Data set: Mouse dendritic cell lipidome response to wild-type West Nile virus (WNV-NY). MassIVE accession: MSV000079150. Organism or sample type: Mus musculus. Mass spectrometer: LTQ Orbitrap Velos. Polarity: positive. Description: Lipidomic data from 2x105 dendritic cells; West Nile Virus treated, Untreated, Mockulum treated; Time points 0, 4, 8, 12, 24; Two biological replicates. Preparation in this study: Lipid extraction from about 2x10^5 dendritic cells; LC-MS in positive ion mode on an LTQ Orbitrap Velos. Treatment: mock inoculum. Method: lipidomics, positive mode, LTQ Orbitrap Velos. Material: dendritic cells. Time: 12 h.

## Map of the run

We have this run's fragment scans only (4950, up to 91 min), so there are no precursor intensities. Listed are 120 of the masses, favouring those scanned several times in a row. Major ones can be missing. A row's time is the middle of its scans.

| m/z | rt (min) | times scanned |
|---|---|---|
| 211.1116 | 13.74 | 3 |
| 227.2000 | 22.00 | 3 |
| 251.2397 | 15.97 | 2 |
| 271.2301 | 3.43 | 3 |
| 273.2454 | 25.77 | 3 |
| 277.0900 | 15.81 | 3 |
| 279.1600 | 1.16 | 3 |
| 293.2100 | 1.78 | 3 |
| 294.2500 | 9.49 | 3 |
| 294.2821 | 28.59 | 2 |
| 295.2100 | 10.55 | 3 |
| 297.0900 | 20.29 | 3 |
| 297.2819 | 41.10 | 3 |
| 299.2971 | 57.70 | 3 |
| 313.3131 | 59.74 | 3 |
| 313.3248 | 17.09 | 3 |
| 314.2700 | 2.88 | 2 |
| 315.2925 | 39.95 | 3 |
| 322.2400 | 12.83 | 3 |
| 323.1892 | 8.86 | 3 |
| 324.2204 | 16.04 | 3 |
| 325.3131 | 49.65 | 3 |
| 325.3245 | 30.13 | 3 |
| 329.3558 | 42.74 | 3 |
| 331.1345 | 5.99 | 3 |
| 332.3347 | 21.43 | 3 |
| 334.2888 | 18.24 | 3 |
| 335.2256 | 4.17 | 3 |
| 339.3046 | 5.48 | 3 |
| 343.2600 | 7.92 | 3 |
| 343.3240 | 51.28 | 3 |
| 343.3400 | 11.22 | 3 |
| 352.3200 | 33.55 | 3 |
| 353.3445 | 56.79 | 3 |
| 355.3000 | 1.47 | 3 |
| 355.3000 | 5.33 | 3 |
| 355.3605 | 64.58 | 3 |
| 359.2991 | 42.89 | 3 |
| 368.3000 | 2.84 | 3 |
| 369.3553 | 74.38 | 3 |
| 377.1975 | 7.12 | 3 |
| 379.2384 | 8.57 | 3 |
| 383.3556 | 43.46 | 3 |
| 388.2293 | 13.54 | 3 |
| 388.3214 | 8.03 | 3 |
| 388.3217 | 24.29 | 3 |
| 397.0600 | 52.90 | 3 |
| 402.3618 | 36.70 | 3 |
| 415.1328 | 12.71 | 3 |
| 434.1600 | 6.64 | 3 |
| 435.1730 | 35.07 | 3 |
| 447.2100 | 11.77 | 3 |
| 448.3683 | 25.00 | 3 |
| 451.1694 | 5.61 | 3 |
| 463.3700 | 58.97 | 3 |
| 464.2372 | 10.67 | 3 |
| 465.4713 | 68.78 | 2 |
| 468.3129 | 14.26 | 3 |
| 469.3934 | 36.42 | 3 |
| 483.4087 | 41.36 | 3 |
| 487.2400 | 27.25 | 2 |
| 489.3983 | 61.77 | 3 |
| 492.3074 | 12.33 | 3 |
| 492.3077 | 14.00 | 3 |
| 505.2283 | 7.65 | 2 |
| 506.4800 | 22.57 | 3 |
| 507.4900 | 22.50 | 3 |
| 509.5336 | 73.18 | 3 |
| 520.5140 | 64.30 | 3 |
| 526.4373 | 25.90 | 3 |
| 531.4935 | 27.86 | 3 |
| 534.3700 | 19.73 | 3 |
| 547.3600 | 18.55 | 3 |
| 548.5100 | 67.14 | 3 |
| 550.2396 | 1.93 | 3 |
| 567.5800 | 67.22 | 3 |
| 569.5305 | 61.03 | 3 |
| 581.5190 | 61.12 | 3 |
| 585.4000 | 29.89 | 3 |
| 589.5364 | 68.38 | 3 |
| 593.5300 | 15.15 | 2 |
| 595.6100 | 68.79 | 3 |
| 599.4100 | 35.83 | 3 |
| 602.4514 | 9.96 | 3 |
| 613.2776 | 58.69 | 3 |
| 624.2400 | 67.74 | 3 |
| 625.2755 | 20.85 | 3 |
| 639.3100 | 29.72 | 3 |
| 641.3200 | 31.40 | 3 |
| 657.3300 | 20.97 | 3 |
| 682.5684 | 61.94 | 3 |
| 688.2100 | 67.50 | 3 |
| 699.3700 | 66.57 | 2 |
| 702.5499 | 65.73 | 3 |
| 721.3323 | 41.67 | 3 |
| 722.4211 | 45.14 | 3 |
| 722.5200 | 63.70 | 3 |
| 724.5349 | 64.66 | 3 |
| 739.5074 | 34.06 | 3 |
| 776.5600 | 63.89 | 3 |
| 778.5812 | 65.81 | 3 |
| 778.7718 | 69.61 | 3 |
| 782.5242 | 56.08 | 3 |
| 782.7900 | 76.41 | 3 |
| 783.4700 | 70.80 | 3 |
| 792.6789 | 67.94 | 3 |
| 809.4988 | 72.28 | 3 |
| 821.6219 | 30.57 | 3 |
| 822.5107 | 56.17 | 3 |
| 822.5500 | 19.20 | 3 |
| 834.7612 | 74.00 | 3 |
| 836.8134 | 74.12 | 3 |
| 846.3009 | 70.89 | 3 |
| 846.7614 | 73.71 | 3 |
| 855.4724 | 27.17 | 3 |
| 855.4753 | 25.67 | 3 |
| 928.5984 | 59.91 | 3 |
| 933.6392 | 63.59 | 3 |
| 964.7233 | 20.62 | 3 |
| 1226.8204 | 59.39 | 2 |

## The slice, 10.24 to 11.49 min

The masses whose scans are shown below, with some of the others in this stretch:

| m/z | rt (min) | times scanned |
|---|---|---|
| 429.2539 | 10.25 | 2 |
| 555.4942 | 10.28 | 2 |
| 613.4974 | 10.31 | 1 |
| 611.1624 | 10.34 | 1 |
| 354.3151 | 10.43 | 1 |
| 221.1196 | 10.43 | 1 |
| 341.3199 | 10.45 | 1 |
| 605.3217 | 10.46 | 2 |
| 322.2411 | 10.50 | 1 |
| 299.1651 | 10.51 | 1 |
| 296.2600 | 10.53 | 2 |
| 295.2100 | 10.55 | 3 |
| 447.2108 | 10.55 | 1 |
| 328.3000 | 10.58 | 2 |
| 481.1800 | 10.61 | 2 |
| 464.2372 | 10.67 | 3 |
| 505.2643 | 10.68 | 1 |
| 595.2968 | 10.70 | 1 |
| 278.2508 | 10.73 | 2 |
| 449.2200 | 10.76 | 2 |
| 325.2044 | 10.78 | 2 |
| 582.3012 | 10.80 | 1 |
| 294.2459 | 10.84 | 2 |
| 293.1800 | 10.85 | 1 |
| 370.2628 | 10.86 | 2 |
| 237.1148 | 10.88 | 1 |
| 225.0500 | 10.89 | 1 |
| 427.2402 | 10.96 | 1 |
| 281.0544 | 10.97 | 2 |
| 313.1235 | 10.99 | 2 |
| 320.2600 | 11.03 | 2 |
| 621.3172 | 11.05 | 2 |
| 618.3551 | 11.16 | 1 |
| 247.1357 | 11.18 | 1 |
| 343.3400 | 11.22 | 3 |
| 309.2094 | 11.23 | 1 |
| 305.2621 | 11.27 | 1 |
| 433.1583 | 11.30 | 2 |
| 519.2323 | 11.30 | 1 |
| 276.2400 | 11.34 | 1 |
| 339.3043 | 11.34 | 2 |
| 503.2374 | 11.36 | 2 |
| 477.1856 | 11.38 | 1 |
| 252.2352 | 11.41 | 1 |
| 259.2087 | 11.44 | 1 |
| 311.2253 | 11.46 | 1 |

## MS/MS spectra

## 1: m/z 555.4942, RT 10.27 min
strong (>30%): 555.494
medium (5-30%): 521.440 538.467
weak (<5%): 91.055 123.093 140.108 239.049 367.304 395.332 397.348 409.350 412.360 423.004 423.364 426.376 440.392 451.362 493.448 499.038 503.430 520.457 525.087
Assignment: Candidate ion formulas, none certain: C36H63N2O2+ 0.92. The first would be C36H62N2O2 as [M+H]+. Under C36H63N2O2+: peaks explained: 538.467 C36H60NO2+, 520.457 C36H58NO+, 409.350 C29H45O+. Mass differences fit NH3 to 538.467, H2O + NH3 to 520.457.

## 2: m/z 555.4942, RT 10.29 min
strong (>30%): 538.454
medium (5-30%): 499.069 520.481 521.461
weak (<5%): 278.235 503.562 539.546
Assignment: Candidate ion formulas, none certain: C36H63N2O2+ 0.30.

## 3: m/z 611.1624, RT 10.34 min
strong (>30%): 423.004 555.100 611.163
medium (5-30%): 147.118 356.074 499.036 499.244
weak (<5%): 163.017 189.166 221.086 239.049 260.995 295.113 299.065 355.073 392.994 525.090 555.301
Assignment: Mass differences fit C4H8 to 555.100. Fragments with one fitting formula: 147.118 C11H15+.

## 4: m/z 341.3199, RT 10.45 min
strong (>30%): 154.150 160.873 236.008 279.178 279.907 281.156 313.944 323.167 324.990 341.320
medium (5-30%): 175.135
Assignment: Ion formula probably C20H41N2O2+. A better scan would help confirm this.

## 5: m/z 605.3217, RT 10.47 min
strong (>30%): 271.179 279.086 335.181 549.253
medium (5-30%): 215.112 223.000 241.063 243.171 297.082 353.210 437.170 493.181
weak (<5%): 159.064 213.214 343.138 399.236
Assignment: Ion formula C33H51O6P2+; adduct and structure open. A better scan would help confirm this.

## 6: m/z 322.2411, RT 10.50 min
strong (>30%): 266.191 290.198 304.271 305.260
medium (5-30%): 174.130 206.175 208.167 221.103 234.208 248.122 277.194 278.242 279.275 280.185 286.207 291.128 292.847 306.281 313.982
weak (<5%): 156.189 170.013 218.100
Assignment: Ion formula probably C19H32NO3+. A better scan would help confirm this. Much of the strong signal is not assigned to this ion.

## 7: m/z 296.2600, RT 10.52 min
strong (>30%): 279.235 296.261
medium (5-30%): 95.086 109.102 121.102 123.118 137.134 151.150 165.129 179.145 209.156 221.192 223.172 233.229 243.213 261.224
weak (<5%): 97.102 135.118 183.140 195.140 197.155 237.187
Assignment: Ion formula C18H34NO2+; adduct and structure open. A better scan would help confirm this.
Assigned peaks:
m/z 95.086 C7H11+
m/z 109.102 C8H13+ (loss of C10H21NO2)
m/z 121.102 C9H13+ (loss of C9H21NO2)
m/z 123.118 C9H15+ (loss of C9H19NO2)
m/z 135.118 C10H15+ (loss of C8H19NO2)
m/z 137.134 C10H17+ (loss of C8H17NO2)
m/z 151.150 C11H19+ (loss of C7H15NO2)
m/z 165.129 C11H17O+ (loss of C7H17NO)
m/z 179.145 C12H19O+ (loss of C6H15NO)
m/z 183.140 C11H19O2+ (loss of C7H15N)
m/z 197.155 C12H21O2+ (loss of C6H13N)
m/z 209.156 C13H21O2+ (loss of C5H13N)
m/z 221.192 C15H25O+ (loss of C3H9NO)
m/z 223.172 C14H23O2+ (loss of C4H11N)
m/z 233.229 C17H29+ (loss of CH5NO2)
m/z 237.187 C15H25O2+ (loss of C3H9N)
m/z 243.213 C18H27+ (loss of 2 H2O + NH3)
m/z 261.224 C18H29O+ (loss of H2O + NH3)
m/z 279.235 C18H31O2+ (loss of NH3)
m/z 296.261 precursor

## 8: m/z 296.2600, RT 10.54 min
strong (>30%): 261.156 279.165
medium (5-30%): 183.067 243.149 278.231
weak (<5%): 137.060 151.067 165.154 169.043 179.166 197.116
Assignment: Ion formula probably C18H34NO2+. Much of the strong signal is not assigned to this ion.

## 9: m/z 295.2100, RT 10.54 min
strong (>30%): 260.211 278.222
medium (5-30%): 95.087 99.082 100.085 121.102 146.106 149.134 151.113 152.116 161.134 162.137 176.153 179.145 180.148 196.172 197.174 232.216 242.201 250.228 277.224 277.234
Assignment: Fragments with one fitting formula: 161.134 C12H17+, 149.134 C11H17+, 121.102 C9H13+, 99.082 C6H11O+, 95.087 C7H11+.

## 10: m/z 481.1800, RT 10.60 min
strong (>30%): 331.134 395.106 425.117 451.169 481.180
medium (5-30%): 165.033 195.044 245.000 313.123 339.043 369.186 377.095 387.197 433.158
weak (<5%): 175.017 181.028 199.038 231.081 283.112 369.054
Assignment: Candidate ion formulas, none certain: C20H35O9P2+ 0.27. Mass differences fit CH2O to 451.169, C4H8 to 425.117.

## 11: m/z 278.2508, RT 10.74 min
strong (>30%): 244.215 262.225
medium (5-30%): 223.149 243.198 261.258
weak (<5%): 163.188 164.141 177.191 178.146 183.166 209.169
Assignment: Ion formula C18H32NO+; adduct and structure open. A better scan would help confirm this. Much of the strong signal is not assigned to this ion.

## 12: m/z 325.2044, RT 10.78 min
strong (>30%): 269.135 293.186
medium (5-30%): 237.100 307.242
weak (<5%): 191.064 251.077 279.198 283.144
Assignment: Ion formula probably C18H29O5+. A better scan would help confirm this. Much of the strong signal is not assigned to this ion.

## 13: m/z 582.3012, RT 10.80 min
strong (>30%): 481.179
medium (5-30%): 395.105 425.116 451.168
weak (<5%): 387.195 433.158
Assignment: Not annotated.

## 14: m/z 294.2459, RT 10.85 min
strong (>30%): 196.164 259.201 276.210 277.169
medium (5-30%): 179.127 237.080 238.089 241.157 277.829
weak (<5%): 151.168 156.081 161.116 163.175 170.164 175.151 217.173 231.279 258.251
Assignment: Ion formula C18H32NO2+; adduct and structure open. A better scan would help confirm this. Much of the strong signal is not assigned to this ion.

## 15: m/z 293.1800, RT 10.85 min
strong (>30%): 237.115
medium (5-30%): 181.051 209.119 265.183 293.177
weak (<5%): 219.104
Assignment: Ion formula probably C17H25O4+.
Assigned peaks:
m/z 181.051 C9H9O4+ (loss of C8H16)
m/z 209.119 C12H17O3+ (loss of C5H8O)
m/z 237.115 C13H17O4+ (loss of C4H8)
m/z 265.183 C16H25O3+ (loss of CO)
m/z 293.177 precursor

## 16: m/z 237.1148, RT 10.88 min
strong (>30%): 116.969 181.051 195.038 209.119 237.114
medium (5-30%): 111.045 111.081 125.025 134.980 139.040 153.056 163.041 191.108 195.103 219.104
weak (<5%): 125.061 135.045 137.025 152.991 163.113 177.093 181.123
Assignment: Ion formula C13H17O4+; adduct and structure open.
Assigned peaks:
m/z 111.045 C6H7O2+ (loss of C7H10O2)
m/z 111.081 C7H11O+ (loss of C6H6O3)
m/z 125.025 C6H5O3+ (loss of C7H12O)
m/z 135.045 C8H7O2+ (loss of C5H10O2)
m/z 139.040 C7H7O3+ (loss of C6H10O)
m/z 153.056 C8H9O3+ (loss of C5H8O)
m/z 163.041 C9H7O3+ (loss of C4H10O)
m/z 181.051 C9H9O4+ (loss of C4H8)
m/z 191.108 C12H15O2+ (loss of CH2O2)
m/z 195.103 C11H15O3+ (loss of C2H2O)
m/z 209.119 C12H17O3+ (loss of CO)
m/z 219.104 C13H15O3+ (loss of H2O)
m/z 237.114 precursor

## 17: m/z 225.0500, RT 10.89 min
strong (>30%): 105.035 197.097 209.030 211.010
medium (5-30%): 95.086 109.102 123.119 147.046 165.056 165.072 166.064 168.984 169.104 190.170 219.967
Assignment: No annotation.

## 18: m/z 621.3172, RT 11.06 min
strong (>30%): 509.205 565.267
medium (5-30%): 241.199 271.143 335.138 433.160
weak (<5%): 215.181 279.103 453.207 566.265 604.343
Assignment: Ion formula C33H51O7P2+; adduct and structure open. A better scan would help confirm this.

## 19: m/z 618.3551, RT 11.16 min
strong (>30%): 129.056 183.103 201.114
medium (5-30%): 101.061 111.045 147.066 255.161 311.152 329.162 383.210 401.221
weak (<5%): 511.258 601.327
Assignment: Likely (AA-BD)3 cyclic, O=C1CCCCC(=O)OCCCCOC(=O)CCCCC(=O)OCCCCOC(=O)CCCCC(=O)OCCCCO1 (C30H48O12, [M+NH4]+). Class: Carboxylic acids and derivatives.
Candidates for C30H48O12 [M+NH4]+, with the chance of each:
(AA-BD)3 cyclic, O=C1CCCCC(=O)OCCCCOC(=O)CCCCC(=O)OCCCCOC(=O)CCCCC(=O)OCCCCO1: 0.82
none of these: 0.18
Assigned peaks:
m/z 101.061 C5H9O2+
m/z 111.045 C6H7O2+
m/z 129.056 C6H9O3+
m/z 147.066 C6H11O4+
m/z 183.103 C10H15O3+
m/z 201.114 C10H17O4+
m/z 255.161 C14H23O4+
m/z 311.152 C16H23O6+
m/z 329.162 C16H25O7+
m/z 383.210 C20H31O7+
m/z 401.221 C20H33O8+

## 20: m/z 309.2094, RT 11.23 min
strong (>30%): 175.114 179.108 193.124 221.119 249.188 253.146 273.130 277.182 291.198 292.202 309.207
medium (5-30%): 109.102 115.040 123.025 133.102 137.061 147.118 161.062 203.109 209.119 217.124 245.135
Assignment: Candidate ion formulas, none certain: C18H29O4+ 0.85. Under C18H29O4+: fragment formulas: 291.198 C18H27O3+, 277.182 C17H25O3+, 253.146 C14H21O4+, 249.188 C16H25O2+, 221.119 C13H17O3+, 209.119 C12H17O3+, 193.124 C12H17O2+, 179.108 C11H15O2+, 175.114 C12H15O+, 161.062 C10H9O2+, 147.118 C11H15+, 137.061 C8H9O2+, 133.102 C10H13+, 115.040 C5H7O3+, 109.102 C8H13+. Mass differences fit H2O to 291.198, CH4O to 277.182, C4H8 to 253.146, C2H4O2 to 249.188.

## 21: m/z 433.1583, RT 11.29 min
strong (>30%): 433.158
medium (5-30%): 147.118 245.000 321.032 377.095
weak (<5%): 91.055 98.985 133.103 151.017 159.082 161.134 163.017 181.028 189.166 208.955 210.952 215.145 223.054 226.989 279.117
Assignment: Candidate ion formulas, none certain: C19H31O7P2+ 0.39; C24H27NaO4P+ 0.13. Mass differences fit C4H8 to 377.095. Fragments with one fitting formula: 161.134 C12H17+, 147.118 C11H15+.

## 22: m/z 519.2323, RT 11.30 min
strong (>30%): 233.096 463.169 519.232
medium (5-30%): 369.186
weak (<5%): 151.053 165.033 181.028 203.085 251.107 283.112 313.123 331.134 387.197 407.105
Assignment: Candidate ion formulas, none certain: C24H41O8P2+ 0.37. Mass differences fit C4H8 to 463.169.

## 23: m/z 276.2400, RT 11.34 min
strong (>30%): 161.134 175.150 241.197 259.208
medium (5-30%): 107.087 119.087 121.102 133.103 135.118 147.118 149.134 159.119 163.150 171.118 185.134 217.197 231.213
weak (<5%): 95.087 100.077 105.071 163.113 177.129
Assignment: No annotation.

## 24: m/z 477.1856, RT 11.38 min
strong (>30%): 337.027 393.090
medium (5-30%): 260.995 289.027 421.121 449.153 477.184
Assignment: Candidate ion formulas, none certain: C22H29N4O6S+ 0.09. Mass differences fit C2H4 to 449.153, C4H8 to 421.121.

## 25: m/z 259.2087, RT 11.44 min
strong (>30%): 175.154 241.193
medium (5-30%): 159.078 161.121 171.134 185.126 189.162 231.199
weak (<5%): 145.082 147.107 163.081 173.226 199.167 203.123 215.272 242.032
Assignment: Ion formula probably C18H27O+. May be an in-source fragment. Much of the strong signal is not assigned to this ion.

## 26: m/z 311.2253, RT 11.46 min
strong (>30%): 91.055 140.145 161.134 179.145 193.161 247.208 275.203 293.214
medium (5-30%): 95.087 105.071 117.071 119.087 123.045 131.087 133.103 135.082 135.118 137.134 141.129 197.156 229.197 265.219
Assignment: Ion formula C18H31O4+; adduct and structure open.
Assigned peaks:
m/z 91.055 C7H7+
m/z 95.087 C7H11+
m/z 105.071 C8H9+
m/z 117.071 C9H9+
m/z 119.087 C9H11+ (loss of C9H20O4)
m/z 123.045 C7H7O2+ (loss of C11H24O2)
m/z 131.087 C10H11+
m/z 133.103 C10H13+ (loss of C8H18O4)
m/z 135.082 C9H11O+ (loss of C9H20O3)
m/z 135.118 C10H15+ (loss of C8H16O4)
m/z 137.134 C10H17+ (loss of C8H14O4)
m/z 141.129 C9H17O+ (loss of C9H14O3)
m/z 161.134 C12H17+ (loss of C6H14O4)
m/z 179.145 C12H19O+ (loss of C6H12O3)
m/z 193.161 C13H21O+ (loss of C5H10O3)
m/z 197.156 C12H21O2+ (loss of C6H10O2)
m/z 229.197 C17H25+
m/z 247.208 C17H27O+ (loss of CH2O2 + H2O)
m/z 265.219 C17H29O2+ (loss of CH2O2)
m/z 275.203 C18H27O2+ (loss of 2 H2O)
m/z 293.214 C18H29O3+ (loss of H2O)

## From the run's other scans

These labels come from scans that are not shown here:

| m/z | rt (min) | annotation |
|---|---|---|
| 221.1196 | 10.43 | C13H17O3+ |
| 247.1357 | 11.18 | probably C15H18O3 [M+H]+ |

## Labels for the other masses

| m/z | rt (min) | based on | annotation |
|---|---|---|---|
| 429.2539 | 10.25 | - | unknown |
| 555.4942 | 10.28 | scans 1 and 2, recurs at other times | unknown (perhaps background, or a peak's tail) |
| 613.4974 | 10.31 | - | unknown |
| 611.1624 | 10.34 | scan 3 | unknown |
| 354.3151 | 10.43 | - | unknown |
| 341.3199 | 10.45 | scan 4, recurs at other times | tentatively C20H41N2O2+ (perhaps background, or a peak's tail) |
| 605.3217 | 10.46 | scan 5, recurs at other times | probably C33H51O6P2+ (perhaps background, or a peak's tail) |
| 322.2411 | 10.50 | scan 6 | tentatively C19H32NO3+ (the spectrum may be mixed) |
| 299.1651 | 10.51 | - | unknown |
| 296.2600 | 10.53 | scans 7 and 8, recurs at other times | probably C18H34NO2+ (perhaps background, or a peak's tail) |
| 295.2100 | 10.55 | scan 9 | unknown |
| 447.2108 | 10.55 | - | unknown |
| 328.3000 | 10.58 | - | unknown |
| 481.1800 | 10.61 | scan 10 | unknown |
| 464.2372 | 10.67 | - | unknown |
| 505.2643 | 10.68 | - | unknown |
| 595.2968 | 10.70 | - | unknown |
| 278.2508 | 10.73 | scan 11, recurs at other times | probably C18H32NO+ (the spectrum may be mixed) (perhaps background, or a peak's tail) |
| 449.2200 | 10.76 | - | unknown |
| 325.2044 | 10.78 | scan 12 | tentatively C18H29O5+ (the spectrum may be mixed) |
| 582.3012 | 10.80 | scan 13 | unknown |
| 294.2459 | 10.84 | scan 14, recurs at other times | probably C18H32NO2+ (the spectrum may be mixed) (perhaps background, or a peak's tail) |
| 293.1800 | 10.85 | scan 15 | tentatively C17H25O4+ |
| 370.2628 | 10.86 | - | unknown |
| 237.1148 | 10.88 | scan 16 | C13H17O4+ |
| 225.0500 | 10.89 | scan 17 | unknown |
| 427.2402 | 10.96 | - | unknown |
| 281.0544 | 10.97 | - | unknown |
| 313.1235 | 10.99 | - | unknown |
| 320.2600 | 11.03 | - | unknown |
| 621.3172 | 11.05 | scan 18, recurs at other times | probably C33H51O7P2+ (perhaps background, or a peak's tail) |
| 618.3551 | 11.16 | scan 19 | likely (AA-BD)3 cyclic, C30H48O12 [M+NH4]+, usually a lab contaminant |
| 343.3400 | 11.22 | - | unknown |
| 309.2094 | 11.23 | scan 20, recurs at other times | unknown (perhaps background, or a peak's tail) |
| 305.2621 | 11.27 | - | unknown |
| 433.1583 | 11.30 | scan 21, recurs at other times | unknown (perhaps background, or a peak's tail) |
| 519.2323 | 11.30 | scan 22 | unknown |
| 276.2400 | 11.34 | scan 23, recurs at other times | unknown (perhaps background, or a peak's tail) |
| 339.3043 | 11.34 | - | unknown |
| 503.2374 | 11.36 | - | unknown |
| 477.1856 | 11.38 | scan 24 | unknown |
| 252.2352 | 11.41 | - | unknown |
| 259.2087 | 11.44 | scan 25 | tentatively C18H27O+ (the spectrum may be mixed) |
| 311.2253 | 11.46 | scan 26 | C18H31O4+ |